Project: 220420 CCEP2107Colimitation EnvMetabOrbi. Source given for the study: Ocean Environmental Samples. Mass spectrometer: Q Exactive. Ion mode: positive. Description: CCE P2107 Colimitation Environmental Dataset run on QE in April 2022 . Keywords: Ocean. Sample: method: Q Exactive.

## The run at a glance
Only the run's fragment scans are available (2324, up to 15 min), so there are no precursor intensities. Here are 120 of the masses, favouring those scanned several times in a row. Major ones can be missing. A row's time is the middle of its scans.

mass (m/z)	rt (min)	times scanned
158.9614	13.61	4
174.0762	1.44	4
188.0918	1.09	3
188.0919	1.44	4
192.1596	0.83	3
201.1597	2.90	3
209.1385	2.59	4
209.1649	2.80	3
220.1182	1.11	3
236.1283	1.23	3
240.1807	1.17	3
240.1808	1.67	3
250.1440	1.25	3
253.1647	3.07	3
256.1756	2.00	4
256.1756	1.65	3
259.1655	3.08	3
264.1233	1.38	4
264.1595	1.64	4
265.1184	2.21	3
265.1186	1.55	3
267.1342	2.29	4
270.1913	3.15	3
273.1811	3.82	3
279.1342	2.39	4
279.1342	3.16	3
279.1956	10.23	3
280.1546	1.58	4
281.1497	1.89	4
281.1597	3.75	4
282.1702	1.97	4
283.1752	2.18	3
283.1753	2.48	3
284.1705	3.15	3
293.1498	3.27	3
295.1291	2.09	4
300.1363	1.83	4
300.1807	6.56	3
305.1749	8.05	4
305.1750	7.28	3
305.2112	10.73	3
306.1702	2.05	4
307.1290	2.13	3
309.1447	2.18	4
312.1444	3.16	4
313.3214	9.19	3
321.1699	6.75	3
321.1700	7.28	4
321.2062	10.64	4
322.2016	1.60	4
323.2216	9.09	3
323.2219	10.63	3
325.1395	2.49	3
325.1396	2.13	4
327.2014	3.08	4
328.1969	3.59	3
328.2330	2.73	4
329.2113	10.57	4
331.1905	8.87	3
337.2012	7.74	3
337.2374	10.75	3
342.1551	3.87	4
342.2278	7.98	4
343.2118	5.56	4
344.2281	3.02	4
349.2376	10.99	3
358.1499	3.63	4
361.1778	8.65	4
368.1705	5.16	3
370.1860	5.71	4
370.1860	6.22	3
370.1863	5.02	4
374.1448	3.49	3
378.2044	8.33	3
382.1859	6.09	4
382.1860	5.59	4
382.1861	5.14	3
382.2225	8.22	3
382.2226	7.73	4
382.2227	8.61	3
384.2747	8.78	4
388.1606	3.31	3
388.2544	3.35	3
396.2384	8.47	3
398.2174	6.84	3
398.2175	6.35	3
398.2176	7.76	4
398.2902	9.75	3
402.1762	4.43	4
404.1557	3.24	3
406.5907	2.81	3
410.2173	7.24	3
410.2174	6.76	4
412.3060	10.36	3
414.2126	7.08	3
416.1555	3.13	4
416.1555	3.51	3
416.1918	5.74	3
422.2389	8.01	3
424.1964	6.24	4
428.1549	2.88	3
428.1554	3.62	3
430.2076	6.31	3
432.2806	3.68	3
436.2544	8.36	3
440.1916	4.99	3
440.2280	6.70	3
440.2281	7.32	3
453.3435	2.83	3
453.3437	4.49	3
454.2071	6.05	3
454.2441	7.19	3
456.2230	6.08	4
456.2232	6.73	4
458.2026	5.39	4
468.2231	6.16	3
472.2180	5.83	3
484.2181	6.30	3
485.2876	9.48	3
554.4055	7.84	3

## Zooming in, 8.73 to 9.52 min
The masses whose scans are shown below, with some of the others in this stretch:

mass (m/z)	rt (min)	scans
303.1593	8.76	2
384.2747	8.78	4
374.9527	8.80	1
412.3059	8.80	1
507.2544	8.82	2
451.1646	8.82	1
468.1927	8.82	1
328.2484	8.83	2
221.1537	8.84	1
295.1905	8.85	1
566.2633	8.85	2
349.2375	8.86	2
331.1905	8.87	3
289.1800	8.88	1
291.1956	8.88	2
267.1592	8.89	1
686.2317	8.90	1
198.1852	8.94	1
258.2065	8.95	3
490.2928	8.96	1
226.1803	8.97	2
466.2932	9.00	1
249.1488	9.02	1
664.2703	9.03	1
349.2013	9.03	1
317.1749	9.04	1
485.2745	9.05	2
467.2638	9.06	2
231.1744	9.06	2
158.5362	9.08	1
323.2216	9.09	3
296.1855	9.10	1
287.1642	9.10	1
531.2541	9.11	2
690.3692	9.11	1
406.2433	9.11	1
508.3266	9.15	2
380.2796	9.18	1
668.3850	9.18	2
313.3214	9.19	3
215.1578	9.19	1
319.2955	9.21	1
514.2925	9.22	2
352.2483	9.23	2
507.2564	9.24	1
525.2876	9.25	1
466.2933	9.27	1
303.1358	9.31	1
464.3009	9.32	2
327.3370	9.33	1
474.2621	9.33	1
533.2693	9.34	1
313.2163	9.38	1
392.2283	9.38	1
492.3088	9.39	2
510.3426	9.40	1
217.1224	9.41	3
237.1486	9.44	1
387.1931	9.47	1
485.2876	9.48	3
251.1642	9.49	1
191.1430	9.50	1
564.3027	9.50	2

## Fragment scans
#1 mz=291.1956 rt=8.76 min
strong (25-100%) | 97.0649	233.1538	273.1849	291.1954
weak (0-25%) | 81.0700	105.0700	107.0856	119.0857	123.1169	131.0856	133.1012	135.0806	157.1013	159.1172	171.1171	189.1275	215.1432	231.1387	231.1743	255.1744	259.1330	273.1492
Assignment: Ion formula C18H27O3+; adduct and structure open. Confidence 1.00.
Peaks:
- m/z 291.1954 precursor
- m/z 273.1849 C18H25O2+ (loss of H2O)
- m/z 255.1744 C18H23O+ (loss of 2 H2O)
- m/z 233.1538 C15H21O2+ (loss of C3H6O)
- m/z 231.1743 C16H23O+ (loss of C2H4O2)
- m/z 231.1387 C15H19O2+ (loss of C3H8O)
- m/z 215.1432 C15H19O+ (loss of C3H8O2)
- m/z 189.1275 C13H17O+ (loss of C5H10O2)
- m/z 171.1171 C13H15+ (loss of C5H12O3)
- m/z 159.1172 C12H15+ (loss of C6H12O3)
- m/z 157.1013 C12H13+ (loss of C6H14O3)
- m/z 135.0806 C9H11O+ (loss of C9H16O2)
- m/z 131.0856 C10H11+ (loss of C8H16O3)
- m/z 123.1169 C9H15+ (loss of C9H12O3)
- m/z 119.0857 C9H11+ (loss of C9H16O3)
- m/z 107.0856 C8H11+ (loss of C10H16O3)
- m/z 105.0700 C8H9+ (loss of C10H18O3)
- m/z 97.0649 C6H9O+ (loss of C12H18O2)
- m/z 81.0700 C6H9+

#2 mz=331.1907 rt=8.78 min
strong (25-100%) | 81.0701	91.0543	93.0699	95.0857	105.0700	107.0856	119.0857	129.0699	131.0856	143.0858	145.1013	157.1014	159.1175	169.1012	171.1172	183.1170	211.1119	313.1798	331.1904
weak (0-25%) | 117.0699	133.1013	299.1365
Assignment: Ion formula C20H27O4+; adduct and structure open. Confidence 1.00.
Peaks:
- m/z 331.1904 precursor
- m/z 313.1798 C20H25O3+ (loss of H2O)
- m/z 211.1119 C15H15O+ (loss of C5H12O3)
- m/z 183.1170 C14H15+ (loss of C6H12O4)
- m/z 171.1172 C13H15+ (loss of C7H12O4)
- m/z 169.1012 C13H13+ (loss of C7H14O4)
- m/z 159.1175 C12H15+ (loss of C8H12O4)
- m/z 157.1014 C12H13+ (loss of C8H14O4)
- m/z 145.1013 C11H13+ (loss of C9H14O4)
- m/z 143.0858 C11H11+ (loss of C9H16O4)
- m/z 131.0856 C10H11+
- m/z 129.0699 C10H9+
- m/z 119.0857 C9H11+
- m/z 117.0699 C9H9+
- m/z 107.0856 C8H11+
- m/z 105.0700 C8H9+
- m/z 95.0857 C7H11+
- m/z 93.0699 C7H9+
- m/z 91.0543 C7H7+
- m/z 81.0701 C6H9+

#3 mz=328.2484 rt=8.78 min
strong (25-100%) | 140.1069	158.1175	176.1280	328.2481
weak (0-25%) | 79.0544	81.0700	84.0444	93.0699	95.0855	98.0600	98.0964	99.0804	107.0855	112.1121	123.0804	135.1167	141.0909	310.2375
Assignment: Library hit: CC(C)CC1NC(=O)CCCCCCCC(C)OC(=O)CC1O; C18H33NO4; [M+H]+.
Peaks:
- m/z 328.2481 precursor
- m/z 310.2375 C18H32NO3+ (loss of H2O)
- m/z 176.1280 C8H18NO3+ (loss of C10H16O)
- m/z 158.1175 C8H16NO2+ (loss of C10H18O2)
- m/z 140.1069 C8H14NO+ (loss of C10H20O3)
- m/z 135.1167 C10H15+ (loss of C8H19NO4)
- m/z 123.0804 C8H11O+
- m/z 112.1121 C7H14N+
- m/z 107.0855 C8H11+

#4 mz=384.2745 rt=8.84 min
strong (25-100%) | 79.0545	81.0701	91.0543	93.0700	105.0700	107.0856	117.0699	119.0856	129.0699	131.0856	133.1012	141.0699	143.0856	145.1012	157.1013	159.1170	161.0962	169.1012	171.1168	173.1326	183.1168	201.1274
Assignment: Ion formula C21H38NO5+; adduct and structure open. Confidence 0.99.
Peaks:
- m/z 201.1274 C14H17O+
- m/z 183.1168 C14H15+
- m/z 173.1326 C13H17+
- m/z 171.1168 C13H15+
- m/z 169.1012 C13H13+
- m/z 161.0962 C11H13O+
- m/z 159.1170 C12H15+
- m/z 157.1013 C12H13+
- m/z 145.1012 C11H13+
- m/z 143.0856 C11H11+
- m/z 141.0699 C11H9+
- m/z 131.0856 C10H11+
- m/z 129.0699 C10H9+
- m/z 119.0856 C9H11+
- m/z 117.0699 C9H9+
- m/z 107.0856 C8H11+
- m/z 105.0700 C8H9+
- m/z 93.0700 C7H9+
- m/z 91.0543 C7H7+
- m/z 81.0701 C6H9+
- m/z 79.0545 C6H7+

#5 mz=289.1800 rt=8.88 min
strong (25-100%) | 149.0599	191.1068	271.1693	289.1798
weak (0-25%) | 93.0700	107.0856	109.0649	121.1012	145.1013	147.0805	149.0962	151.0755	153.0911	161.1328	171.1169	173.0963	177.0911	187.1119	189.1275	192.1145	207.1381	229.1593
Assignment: Ion formula C18H25O3+; adduct and structure open. Confidence 1.00.
Peaks:
- m/z 289.1798 precursor
- m/z 271.1693 C18H23O2+ (loss of H2O)
- m/z 229.1593 C16H21O+ (loss of C2H4O2)
- m/z 207.1381 C13H19O2+ (loss of C5H6O)
- m/z 192.1145 C12H16O2+•
- m/z 191.1068 C12H15O2+ (loss of C6H10O)
- m/z 189.1275 C13H17O+ (loss of C5H8O2)
- m/z 187.1119 C13H15O+ (loss of C5H10O2)
- m/z 177.0911 C11H13O2+ (loss of C7H12O)
- m/z 173.0963 C12H13O+ (loss of C6H12O2)
- m/z 171.1169 C13H15+ (loss of C5H10O3)
- m/z 161.1328 C12H17+ (loss of C6H8O3)
- m/z 153.0911 C9H13O2+ (loss of C9H12O)
- m/z 151.0755 C9H11O2+ (loss of C9H14O)
- m/z 149.0962 C10H13O+ (loss of C8H12O2)
- m/z 149.0599 C9H9O2+ (loss of C9H16O)
- m/z 147.0805 C10H11O+ (loss of C8H14O2)
- m/z 145.1013 C11H13+ (loss of C7H12O3)
- m/z 121.1012 C9H13+ (loss of C9H12O3)
- m/z 109.0649 C7H9O+ (loss of C11H16O2)
- m/z 107.0856 C8H11+ (loss of C10H14O3)
- m/z 93.0700 C7H9+ (loss of C11H16O3)

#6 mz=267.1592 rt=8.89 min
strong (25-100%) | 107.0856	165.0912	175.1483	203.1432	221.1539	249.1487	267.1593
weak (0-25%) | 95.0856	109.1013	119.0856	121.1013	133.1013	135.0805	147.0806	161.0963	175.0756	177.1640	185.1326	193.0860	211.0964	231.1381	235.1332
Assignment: Ion formula C15H23O4+; adduct and structure open. Confidence 1.00.
Peaks:
- m/z 267.1593 precursor
- m/z 249.1487 C15H21O3+ (loss of H2O)
- m/z 235.1332 C14H19O3+ (loss of CH4O)
- m/z 231.1381 C15H19O2+ (loss of 2 H2O)
- m/z 221.1539 C14H21O2+ (loss of CH2O2)
- m/z 211.0964 C11H15O4+ (loss of C4H8)
- m/z 203.1432 C14H19O+ (loss of CH2O2 + H2O)
- m/z 193.0860 C11H13O3+ (loss of C4H10O)
- m/z 185.1326 C14H17+
- m/z 177.1640 C13H21+ (loss of C2H2O4)
- m/z 175.1483 C13H19+ (loss of C2H4O4)
- m/z 165.0912 C10H13O2+ (loss of C5H10O2)
- m/z 161.0963 C11H13O+ (loss of C4H10O3)
- m/z 147.0806 C10H11O+ (loss of C5H12O3)
- m/z 135.0805 C9H11O+ (loss of C6H12O3)
- m/z 121.1013 C9H13+ (loss of C6H10O4)
- m/z 119.0856 C9H11+ (loss of C6H12O4)
- m/z 109.1013 C8H13+ (loss of C7H10O4)
- m/z 107.0856 C8H11+ (loss of C7H12O4)
- m/z 95.0856 C7H11+ (loss of C8H12O4)

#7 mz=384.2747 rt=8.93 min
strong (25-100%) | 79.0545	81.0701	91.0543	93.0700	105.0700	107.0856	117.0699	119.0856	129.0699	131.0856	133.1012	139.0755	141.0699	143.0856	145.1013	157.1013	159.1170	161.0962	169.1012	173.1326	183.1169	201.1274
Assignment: Ion formula C21H38NO5+; adduct and structure open. Confidence 0.99.
Peaks:
- m/z 201.1274 C14H17O+
- m/z 183.1169 C14H15+
- m/z 173.1326 C13H17+
- m/z 169.1012 C13H13+
- m/z 161.0962 C11H13O+
- m/z 159.1170 C12H15+
- m/z 157.1013 C12H13+
- m/z 145.1013 C11H13+
- m/z 143.0856 C11H11+
- m/z 141.0699 C11H9+
- m/z 139.0755 C8H11O2+
- m/z 131.0856 C10H11+
- m/z 129.0699 C10H9+
- m/z 119.0856 C9H11+
- m/z 117.0699 C9H9+
- m/z 107.0856 C8H11+
- m/z 105.0700 C8H9+
- m/z 93.0700 C7H9+
- m/z 91.0543 C7H7+
- m/z 81.0701 C6H9+
- m/z 79.0545 C6H7+

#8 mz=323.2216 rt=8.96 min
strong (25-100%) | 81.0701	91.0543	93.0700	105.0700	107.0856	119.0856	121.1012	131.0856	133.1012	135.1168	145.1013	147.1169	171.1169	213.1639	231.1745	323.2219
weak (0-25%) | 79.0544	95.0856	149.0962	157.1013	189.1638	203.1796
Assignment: Ion formula C19H31O4+; adduct and structure open. Confidence 1.00.
Peaks:
- m/z 323.2219 precursor
- m/z 231.1745 C16H23O+ (loss of C3H8O3)
- m/z 213.1639 C16H21+
- m/z 203.1796 C15H23+ (loss of C4H8O4)
- m/z 189.1638 C14H21+ (loss of C5H10O4)
- m/z 171.1169 C13H15+
- m/z 157.1013 C12H13+
- m/z 149.0962 C10H13O+ (loss of C9H18O3)
- m/z 147.1169 C11H15+ (loss of C8H16O4)
- m/z 145.1013 C11H13+ (loss of C8H18O4)
- m/z 135.1168 C10H15+ (loss of C9H16O4)
- m/z 131.0856 C10H11+ (loss of C9H20O4)
- m/z 121.1012 C9H13+
- m/z 119.0856 C9H11+
- m/z 107.0856 C8H11+
- m/z 105.0700 C8H9+
- m/z 95.0856 C7H11+
- m/z 93.0700 C7H9+
- m/z 91.0543 C7H7+
- m/z 81.0701 C6H9+
- m/z 79.0544 C6H7+

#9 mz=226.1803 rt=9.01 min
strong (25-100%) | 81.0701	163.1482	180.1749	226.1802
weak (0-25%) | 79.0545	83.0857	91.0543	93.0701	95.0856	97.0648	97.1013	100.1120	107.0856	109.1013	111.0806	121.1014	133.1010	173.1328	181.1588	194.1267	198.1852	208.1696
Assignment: Level 3: related to the [M+H-H2O]+ ion of Brassylic acid, O=C(O)CCCCCCCCCCCC(=O)O, with +HN -O (-0.9840 Da). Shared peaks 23, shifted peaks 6. That gives C13H24NO2+. Probably O replaced by NH (such as acid to amide); the site is not known. The scaffold is a hypothesis.
Peaks:
- m/z 226.1802 precursor
- m/z 208.1696 C13H22NO+ (loss of H2O)
- m/z 181.1588 C12H21O+ (loss of CH3NO)
- m/z 180.1749 C12H22N+ (loss of CH2O2)
- m/z 173.1328 C13H17+ (loss of 2 H2O + NH3)
- m/z 163.1482 C12H19+ (loss of CH5NO2)
- m/z 121.1014 C9H13+ (loss of C4H11NO2)
- m/z 111.0806 C7H11O+ (loss of C6H13NO)
- m/z 109.1013 C8H13+ (loss of C5H11NO2)
- m/z 107.0856 C8H11+ (loss of C5H13NO2)
- m/z 97.1013 C7H13+ (loss of C6H11NO2)
- m/z 97.0648 C6H9O+ (loss of C7H15NO)
- m/z 95.0856 C7H11+ (loss of C6H13NO2)
- m/z 93.0701 C7H9+ (loss of C6H15NO2)
- m/z 91.0543 C7H7+
- m/z 83.0857 C6H11+ (loss of C7H13NO2)
- m/z 81.0701 C6H9+ (loss of C7H15NO2)
- m/z 79.0545 C6H7+ (loss of C7H17NO2)

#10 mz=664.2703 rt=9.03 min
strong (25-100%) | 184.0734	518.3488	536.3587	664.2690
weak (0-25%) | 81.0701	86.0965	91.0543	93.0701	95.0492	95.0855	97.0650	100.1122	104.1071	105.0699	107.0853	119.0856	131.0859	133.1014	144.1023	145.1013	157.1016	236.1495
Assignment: Low-mass fragments fit 144.1023 C7H14NO2+, 131.0859 C10H11+, 119.0856 C9H11+, 107.0853 C8H11+, 104.1071 C5H14NO+, 100.1122 C6H14N+, 93.0701 C7H9+, 86.0965 C5H12N+. No confident formula. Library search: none.

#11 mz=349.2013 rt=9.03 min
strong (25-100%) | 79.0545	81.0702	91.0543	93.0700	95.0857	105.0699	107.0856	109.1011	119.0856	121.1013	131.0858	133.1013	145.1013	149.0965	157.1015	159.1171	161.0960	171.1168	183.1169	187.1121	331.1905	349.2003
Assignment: Ion formula C20H29O5+; adduct and structure open. Confidence 1.00.
Peaks:
- m/z 349.2003 precursor
- m/z 331.1905 C20H27O4+ (loss of H2O)
- m/z 187.1121 C13H15O+ (loss of C7H14O4)
- m/z 183.1169 C14H15+ (loss of C6H14O5)
- m/z 171.1168 C13H15+ (loss of C7H14O5)
- m/z 161.0960 C11H13O+ (loss of C9H16O4)
- m/z 159.1171 C12H15+ (loss of C8H14O5)
- m/z 157.1015 C12H13+ (loss of C8H16O5)
- m/z 149.0965 C10H13O+
- m/z 145.1013 C11H13+
- m/z 131.0858 C10H11+
- m/z 121.1013 C9H13+
- m/z 119.0856 C9H11+
- m/z 109.1011 C8H13+
- m/z 107.0856 C8H11+
- m/z 105.0699 C8H9+
- m/z 95.0857 C7H11+
- m/z 93.0700 C7H9+
- m/z 91.0543 C7H7+
- m/z 81.0702 C6H9+
- m/z 79.0545 C6H7+

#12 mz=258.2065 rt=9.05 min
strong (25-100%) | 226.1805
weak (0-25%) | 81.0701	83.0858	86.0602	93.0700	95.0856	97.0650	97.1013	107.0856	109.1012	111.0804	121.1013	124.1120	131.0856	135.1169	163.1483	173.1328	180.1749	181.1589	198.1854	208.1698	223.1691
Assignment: C14H28NO3+; most likely C14H27NO3 as [M+H]+. No structure assigned. Confidence 0.99. Class: Fatty Acyls.
Peaks:
- m/z 226.1805 C13H24NO2+ (loss of CH4O)
- m/z 208.1698 C13H22NO+
- m/z 181.1589 C12H21O+ (loss of C2H7NO2)
- m/z 180.1749 C12H22N+ (loss of C2H6O3)
- m/z 173.1328 C13H17+
- m/z 163.1483 C12H19+
- m/z 121.1013 C9H13+
- m/z 107.0856 C8H11+
- m/z 97.1013 C7H13+ (loss of C7H15NO3)
- m/z 95.0856 C7H11+ (loss of C7H17NO3)
- m/z 93.0700 C7H9+
- m/z 83.0858 C6H11+ (loss of C8H17NO3)
- m/z 81.0701 C6H9+ (loss of C8H19NO3)
Candidates for C14H27NO3 [M+H]+, with the chance of each:
- COC(=O)CCCCCCCCCCCC(N)=O (in silico): 0.09
- 14-amino-14-oxotetradecanoic acid, NC(=O)CCCCCCCCCCCCC(=O)O (in silico): 0.03
- not listed: 0.88

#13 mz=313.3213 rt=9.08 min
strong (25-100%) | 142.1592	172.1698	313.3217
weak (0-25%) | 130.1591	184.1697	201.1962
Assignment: C19H41N2O+; most likely C19H40N2O as [M+H]+. No structure assigned. Confidence 1.00.
Peaks:
- m/z 313.3217 precursor
- m/z 172.1698 C10H22NO+ (loss of C9H19N)
- m/z 142.1592 C9H20N+ (loss of C10H21NO)
Candidates for C19H40N2O [M+H]+, with the chance of each:
- CCCCCCCCNCCC(=O)NCCCCCCCC (in silico): 0.10
- not listed: 0.90

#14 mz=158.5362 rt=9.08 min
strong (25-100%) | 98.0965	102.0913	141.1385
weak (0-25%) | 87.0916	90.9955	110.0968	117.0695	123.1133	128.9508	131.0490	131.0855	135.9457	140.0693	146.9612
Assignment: No confident formula. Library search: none.

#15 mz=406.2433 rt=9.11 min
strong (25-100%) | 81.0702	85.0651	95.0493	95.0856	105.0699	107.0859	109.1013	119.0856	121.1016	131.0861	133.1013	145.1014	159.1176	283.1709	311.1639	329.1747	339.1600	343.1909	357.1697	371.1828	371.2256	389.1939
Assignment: C19H36NO8+; most likely C19H32O8 as [M+NH4]+. No structure assigned. A better scan would help confirm this. Confidence 0.92.
Peaks:
- m/z 159.1176 C12H15+
- m/z 145.1014 C11H13+
- m/z 131.0861 C10H11+
- m/z 121.1016 C9H13+
- m/z 119.0856 C9H11+
- m/z 109.1013 C8H13+
- m/z 107.0859 C8H11+
- m/z 105.0699 C8H9+
- m/z 95.0856 C7H11+
- m/z 95.0493 C6H7O+
- m/z 85.0651 C5H9O+
- m/z 81.0702 C6H9+

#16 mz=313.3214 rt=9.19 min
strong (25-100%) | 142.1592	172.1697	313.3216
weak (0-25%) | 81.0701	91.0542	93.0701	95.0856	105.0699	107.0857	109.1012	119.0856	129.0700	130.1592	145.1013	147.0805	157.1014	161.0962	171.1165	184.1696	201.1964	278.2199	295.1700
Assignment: C19H41N2O+; most likely C19H40N2O as [M+H]+. No structure assigned. Confidence 0.99. Class: Carboxylic acids and derivatives.
Peaks:
- m/z 313.3216 precursor
- m/z 172.1697 C10H22NO+ (loss of C9H19N)
- m/z 142.1592 C9H20N+ (loss of C10H21NO)
Candidates for C19H40N2O [M+H]+, with the chance of each:
- CCCCCCCCNCCC(=O)NCCCCCCCC (in silico): 0.10
- not listed: 0.90

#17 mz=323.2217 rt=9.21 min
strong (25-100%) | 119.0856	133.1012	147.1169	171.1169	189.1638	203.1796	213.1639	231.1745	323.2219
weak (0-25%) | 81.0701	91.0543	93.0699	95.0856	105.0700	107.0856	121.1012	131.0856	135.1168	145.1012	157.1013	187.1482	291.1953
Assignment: Ion formula C19H31O4+; adduct and structure open. Confidence 1.00.
Peaks:
- m/z 323.2219 precursor
- m/z 291.1953 C18H27O3+ (loss of CH4O)
- m/z 231.1745 C16H23O+ (loss of C3H8O3)
- m/z 213.1639 C16H21+
- m/z 203.1796 C15H23+ (loss of C4H8O4)
- m/z 189.1638 C14H21+ (loss of C5H10O4)
- m/z 187.1482 C14H19+ (loss of C5H12O4)
- m/z 171.1169 C13H15+
- m/z 157.1013 C12H13+
- m/z 147.1169 C11H15+ (loss of C8H16O4)
- m/z 145.1012 C11H13+ (loss of C8H18O4)
- m/z 135.1168 C10H15+ (loss of C9H16O4)
- m/z 131.0856 C10H11+ (loss of C9H20O4)
- m/z 121.1012 C9H13+
- m/z 119.0856 C9H11+
- m/z 107.0856 C8H11+
- m/z 105.0700 C8H9+
- m/z 95.0856 C7H11+
- m/z 93.0699 C7H9+
- m/z 91.0543 C7H7+
- m/z 81.0701 C6H9+

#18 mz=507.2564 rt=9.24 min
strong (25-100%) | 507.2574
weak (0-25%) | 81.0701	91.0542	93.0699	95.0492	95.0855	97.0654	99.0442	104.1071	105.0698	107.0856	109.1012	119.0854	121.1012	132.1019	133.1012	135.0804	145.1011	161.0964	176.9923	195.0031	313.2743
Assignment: Ion formula C25H40NaO9+; adduct and structure open. This ion alone may not settle the call. Confidence 0.94.
Peaks:
- m/z 507.2574 precursor
- m/z 313.2743 C19H37O3+ (loss of C6H3NaO6)
- m/z 161.0964 C11H13O+
- m/z 145.1011 C11H13+
- m/z 135.0804 C9H11O+
- m/z 121.1012 C9H13+
- m/z 119.0854 C9H11+
- m/z 109.1012 C8H13+
- m/z 107.0856 C8H11+
- m/z 105.0698 C8H9+
- m/z 99.0442 C5H7O2+
- m/z 97.0654 C6H9O+
- m/z 95.0855 C7H11+
- m/z 95.0492 C6H7O+
- m/z 93.0699 C7H9+
- m/z 91.0542 C7H7+
- m/z 81.0701 C6H9+

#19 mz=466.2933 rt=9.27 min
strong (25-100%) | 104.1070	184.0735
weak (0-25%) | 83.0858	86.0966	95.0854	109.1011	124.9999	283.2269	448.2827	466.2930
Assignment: lysophosphatidylcholine; LPC 14:1; C22H44NO7P; [M+H]+.
Peaks:
- m/z 466.2930 precursor
- m/z 448.2827 C22H43NO6P+ (loss of H2O)
- m/z 184.0735 C5H15NO4P+
- m/z 124.9999 C2H6O4P+
- m/z 104.1070 C5H14NO+
- m/z 86.0966 C5H12N+

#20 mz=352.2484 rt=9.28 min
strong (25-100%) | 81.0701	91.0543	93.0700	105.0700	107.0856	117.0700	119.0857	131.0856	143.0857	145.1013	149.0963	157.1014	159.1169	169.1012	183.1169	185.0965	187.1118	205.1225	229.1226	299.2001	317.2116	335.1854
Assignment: C20H34NO4+; most likely C20H30O4 as [M+NH4]+. No structure assigned. Confidence 0.97.
Peaks:
- m/z 317.2116 C20H29O3+ (loss of H2O + NH3)
- m/z 299.2001 C20H27O2+ (loss of 2 H2O + NH3)
- m/z 205.1225 C13H17O2+ (loss of C7H17NO2)
- m/z 187.1118 C13H15O+
- m/z 185.0965 C13H13O+
- m/z 183.1169 C14H15+
- m/z 169.1012 C13H13+
- m/z 159.1169 C12H15+ (loss of C8H19NO4)
- m/z 157.1014 C12H13+
- m/z 149.0963 C10H13O+
- m/z 145.1013 C11H13+
- m/z 143.0857 C11H11+
- m/z 131.0856 C10H11+
- m/z 119.0857 C9H11+
- m/z 117.0700 C9H9+
- m/z 107.0856 C8H11+
- m/z 105.0700 C8H9+
- m/z 93.0700 C7H9+
- m/z 91.0543 C7H7+
- m/z 81.0701 C6H9+

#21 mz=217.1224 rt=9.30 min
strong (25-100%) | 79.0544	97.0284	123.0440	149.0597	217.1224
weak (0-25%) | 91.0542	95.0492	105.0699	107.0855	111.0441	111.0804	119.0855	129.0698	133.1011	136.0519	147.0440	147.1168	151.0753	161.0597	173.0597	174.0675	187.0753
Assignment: Ion formula C14H17O2+; adduct and structure open. Confidence 1.00.
Peaks:
- m/z 217.1224 precursor
- m/z 187.0753 C12H11O2+ (loss of C2H6)
- m/z 174.0675 C11H10O2+•
- m/z 173.0597 C11H9O2+ (loss of C3H8)
- m/z 161.0597 C10H9O2+ (loss of C4H8)
- m/z 151.0753 C9H11O2+ (loss of C5H6)
- m/z 149.0597 C9H9O2+ (loss of C5H8)
- m/z 147.1168 C11H15+ (loss of C3H2O2)
- m/z 147.0440 C9H7O2+ (loss of C5H10)
- m/z 136.0519 C8H8O2+•
- m/z 129.0698 C10H9+ (loss of C4H8O2)
- m/z 123.0440 C7H7O2+ (loss of C7H10)
- m/z 119.0855 C9H11+ (loss of C5H6O2)
- m/z 111.0804 C7H11O+ (loss of C7H6O)
- m/z 111.0441 C6H7O2+ (loss of C8H10)
- m/z 107.0855 C8H11+ (loss of C6H6O2)
- m/z 105.0699 C8H9+ (loss of C6H8O2)
- m/z 97.0284 C5H5O2+ (loss of C9H12)
- m/z 95.0492 C6H7O+ (loss of C8H10O)
- m/z 91.0542 C7H7+ (loss of C7H10O2)
- m/z 79.0544 C6H7+ (loss of C8H10O2)

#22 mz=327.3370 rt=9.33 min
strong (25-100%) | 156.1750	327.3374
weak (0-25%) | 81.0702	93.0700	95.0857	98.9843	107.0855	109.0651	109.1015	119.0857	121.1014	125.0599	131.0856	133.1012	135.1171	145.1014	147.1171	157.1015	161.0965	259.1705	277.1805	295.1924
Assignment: Ion formula probably C20H43N2O+. A better scan would help confirm this. Confidence 0.71.
Peaks:
- m/z 327.3374 precursor
- m/z 156.1750 C10H22N+ (loss of C10H21NO)
- m/z 95.0857 C7H11+

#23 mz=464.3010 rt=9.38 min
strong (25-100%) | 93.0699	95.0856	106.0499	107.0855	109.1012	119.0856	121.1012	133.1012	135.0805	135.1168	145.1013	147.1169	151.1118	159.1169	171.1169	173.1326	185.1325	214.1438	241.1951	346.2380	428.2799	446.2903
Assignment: Ion formula C26H42NO6+; adduct and structure open. Confidence 1.00.
Peaks:
- m/z 446.2903 C26H40NO5+ (loss of H2O)
- m/z 428.2799 C26H38NO4+ (loss of 2 H2O)
- m/z 346.2380 C21H32NO3+ (loss of C5H10O3)
- m/z 241.1951 C18H25+
- m/z 214.1438 C11H20NO3+
- m/z 185.1325 C14H17+
- m/z 173.1326 C13H17+
- m/z 171.1169 C13H15+
- m/z 159.1169 C12H15+
- m/z 151.1118 C10H15O+
- m/z 147.1169 C11H15+
- m/z 145.1013 C11H13+
- m/z 135.1168 C10H15+
- m/z 135.0805 C9H11O+
- m/z 121.1012 C9H13+
- m/z 119.0856 C9H11+
- m/z 109.1012 C8H13+
- m/z 107.0855 C8H11+
- m/z 106.0499 C3H8NO3+
- m/z 95.0856 C7H11+
- m/z 93.0699 C7H9+

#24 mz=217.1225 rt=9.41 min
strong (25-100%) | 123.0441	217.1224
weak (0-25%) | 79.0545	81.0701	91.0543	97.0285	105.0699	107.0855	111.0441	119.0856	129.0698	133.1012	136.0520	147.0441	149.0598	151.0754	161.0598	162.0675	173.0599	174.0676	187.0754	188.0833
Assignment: Ion formula C14H17O2+; adduct and structure open. Confidence 1.00.
Peaks:
- m/z 217.1224 precursor
- m/z 187.0754 C12H11O2+ (loss of C2H6)
- m/z 174.0676 C11H10O2+•
- m/z 173.0599 C11H9O2+ (loss of C3H8)
- m/z 161.0598 C10H9O2+ (loss of C4H8)
- m/z 151.0754 C9H11O2+ (loss of C5H6)
- m/z 149.0598 C9H9O2+ (loss of C5H8)
- m/z 147.0441 C9H7O2+ (loss of C5H10)
- m/z 136.0520 C8H8O2+•
- m/z 129.0698 C10H9+ (loss of C4H8O2)
- m/z 123.0441 C7H7O2+ (loss of C7H10)
- m/z 119.0856 C9H11+ (loss of C5H6O2)
- m/z 111.0441 C6H7O2+ (loss of C8H10)
- m/z 107.0855 C8H11+ (loss of C6H6O2)
- m/z 105.0699 C8H9+ (loss of C6H8O2)
- m/z 97.0285 C5H5O2+ (loss of C9H12)
- m/z 91.0543 C7H7+ (loss of C7H10O2)
- m/z 81.0701 C6H9+ (loss of C8H8O2)
- m/z 79.0545 C6H7+ (loss of C8H10O2)

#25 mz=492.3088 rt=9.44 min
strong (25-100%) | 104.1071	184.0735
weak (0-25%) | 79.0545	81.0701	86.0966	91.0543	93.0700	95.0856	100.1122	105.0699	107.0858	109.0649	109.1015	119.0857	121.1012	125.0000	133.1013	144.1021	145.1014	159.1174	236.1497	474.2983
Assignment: Lipid: LPC 16:2 (C24H46NO7P, [M+H]+).
Peaks:
- m/z 474.2983 C24H45NO6P+ (loss of H2O)
- m/z 184.0735 C5H15NO4P+
- m/z 144.1021 C7H14NO2+
- m/z 125.0000 C2H6O4P+
- m/z 121.1012 C9H13+
- m/z 119.0857 C9H11+
- m/z 109.1015 C8H13+
- m/z 109.0649 C7H9O+
- m/z 107.0858 C8H11+
- m/z 105.0699 C8H9+
- m/z 104.1071 C5H14NO+
- m/z 95.0856 C7H11+
- m/z 93.0700 C7H9+
- m/z 91.0543 C7H7+
- m/z 86.0966 C5H12N+
- m/z 81.0701 C6H9+

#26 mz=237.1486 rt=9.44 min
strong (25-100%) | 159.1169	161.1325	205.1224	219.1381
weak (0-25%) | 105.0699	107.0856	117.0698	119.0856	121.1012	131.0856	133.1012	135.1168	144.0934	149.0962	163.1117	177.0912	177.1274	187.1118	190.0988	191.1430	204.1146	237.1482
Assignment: C14H21O3+; most likely C14H20O3 as [M+H]+. No structure assigned. Confidence 0.90.
Peaks:
- m/z 237.1482 precursor
- m/z 219.1381 C14H19O2+ (loss of H2O)
- m/z 205.1224 C13H17O2+ (loss of CH4O)
- m/z 191.1430 C13H19O+ (loss of CH2O2)
- m/z 187.1118 C13H15O+
- m/z 177.1274 C12H17O+ (loss of C2H4O2)
- m/z 177.0912 C11H13O2+ (loss of C3H8O)
- m/z 163.1117 C11H15O+ (loss of C3H6O2)
- m/z 161.1325 C12H17+ (loss of C2H4O3)
- m/z 159.1169 C12H15+ (loss of C2H6O3)
- m/z 149.0962 C10H13O+ (loss of C4H8O2)
- m/z 135.1168 C10H15+ (loss of C4H6O3)
- m/z 131.0856 C10H11+ (loss of C4H10O3)
- m/z 121.1012 C9H13+ (loss of C5H8O3)
- m/z 119.0856 C9H11+ (loss of C5H10O3)
- m/z 107.0856 C8H11+ (loss of C6H10O3)
- m/z 105.0699 C8H9+ (loss of C6H12O3)

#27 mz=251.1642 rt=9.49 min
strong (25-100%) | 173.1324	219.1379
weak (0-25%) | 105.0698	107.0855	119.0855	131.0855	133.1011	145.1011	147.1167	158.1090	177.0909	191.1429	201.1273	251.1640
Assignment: Ion formula C15H23O3+; adduct and structure open. Confidence 1.00.
Peaks:
- m/z 251.1640 precursor
- m/z 219.1379 C14H19O2+ (loss of CH4O)
- m/z 191.1429 C13H19O+ (loss of C2H4O2)
- m/z 173.1324 C13H17+ (loss of C2H6O3)
- m/z 145.1011 C11H13+ (loss of C4H10O3)
- m/z 131.0855 C10H11+ (loss of C5H12O3)

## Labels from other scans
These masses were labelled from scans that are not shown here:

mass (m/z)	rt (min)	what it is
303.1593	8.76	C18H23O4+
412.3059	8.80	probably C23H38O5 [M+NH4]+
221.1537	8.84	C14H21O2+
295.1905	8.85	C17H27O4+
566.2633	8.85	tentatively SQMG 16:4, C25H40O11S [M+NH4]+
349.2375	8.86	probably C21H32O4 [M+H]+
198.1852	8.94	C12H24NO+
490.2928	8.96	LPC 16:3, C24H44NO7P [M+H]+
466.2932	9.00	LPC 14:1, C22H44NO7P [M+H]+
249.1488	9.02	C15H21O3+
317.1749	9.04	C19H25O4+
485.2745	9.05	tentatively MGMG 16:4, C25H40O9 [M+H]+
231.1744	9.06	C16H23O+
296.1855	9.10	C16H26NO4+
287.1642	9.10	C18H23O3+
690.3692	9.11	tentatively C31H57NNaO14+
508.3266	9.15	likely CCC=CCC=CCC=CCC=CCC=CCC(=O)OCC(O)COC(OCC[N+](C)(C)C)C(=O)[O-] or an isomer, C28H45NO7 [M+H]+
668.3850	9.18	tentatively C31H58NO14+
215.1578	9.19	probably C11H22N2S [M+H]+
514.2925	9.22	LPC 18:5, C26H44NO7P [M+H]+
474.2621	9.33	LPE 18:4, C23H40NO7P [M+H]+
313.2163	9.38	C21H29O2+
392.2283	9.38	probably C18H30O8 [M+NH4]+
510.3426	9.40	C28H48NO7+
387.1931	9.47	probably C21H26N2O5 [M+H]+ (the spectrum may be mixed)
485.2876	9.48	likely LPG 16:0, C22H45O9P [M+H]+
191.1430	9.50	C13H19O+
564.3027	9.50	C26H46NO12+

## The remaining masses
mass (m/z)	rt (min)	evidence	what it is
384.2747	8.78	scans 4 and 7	C21H38NO5+
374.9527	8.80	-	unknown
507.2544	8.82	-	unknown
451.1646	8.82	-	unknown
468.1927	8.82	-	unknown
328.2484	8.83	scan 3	putatively CC(C)CC1NC(=O)CCCCCCCC(C)OC(=O)CC1O, C18H33NO4 [M+H]+
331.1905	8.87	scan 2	C20H27O4+
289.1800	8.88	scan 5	C18H25O3+
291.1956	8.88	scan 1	C18H27O3+
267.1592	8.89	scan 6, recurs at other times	C15H23O4+ (perhaps background, or a peak's tail)
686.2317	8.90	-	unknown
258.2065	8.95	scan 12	probably C14H27NO3 [M+H]+
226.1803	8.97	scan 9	C13H24NO2+
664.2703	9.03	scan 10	unknown
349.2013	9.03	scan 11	C20H29O5+
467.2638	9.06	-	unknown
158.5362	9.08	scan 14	unknown
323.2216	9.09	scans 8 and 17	C19H31O4+
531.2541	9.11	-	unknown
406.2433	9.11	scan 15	probably C19H32O8 [M+NH4]+
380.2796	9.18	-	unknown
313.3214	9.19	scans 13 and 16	probably C19H40N2O [M+H]+
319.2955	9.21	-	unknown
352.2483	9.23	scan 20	probably C20H30O4 [M+NH4]+
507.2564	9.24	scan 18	probably C25H40NaO9+
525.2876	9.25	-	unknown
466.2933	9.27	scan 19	LPC 14:1, C22H44NO7P [M+H]+
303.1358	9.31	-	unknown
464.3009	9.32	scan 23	C26H42NO6+
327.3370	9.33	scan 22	tentatively C20H43N2O+
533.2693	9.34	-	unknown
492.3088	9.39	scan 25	LPC 16:2, C24H46NO7P [M+H]+
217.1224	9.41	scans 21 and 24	C14H17O2+
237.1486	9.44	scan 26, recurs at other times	probably C14H20O3 [M+H]+ (perhaps background, or a peak's tail)
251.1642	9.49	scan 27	C15H23O3+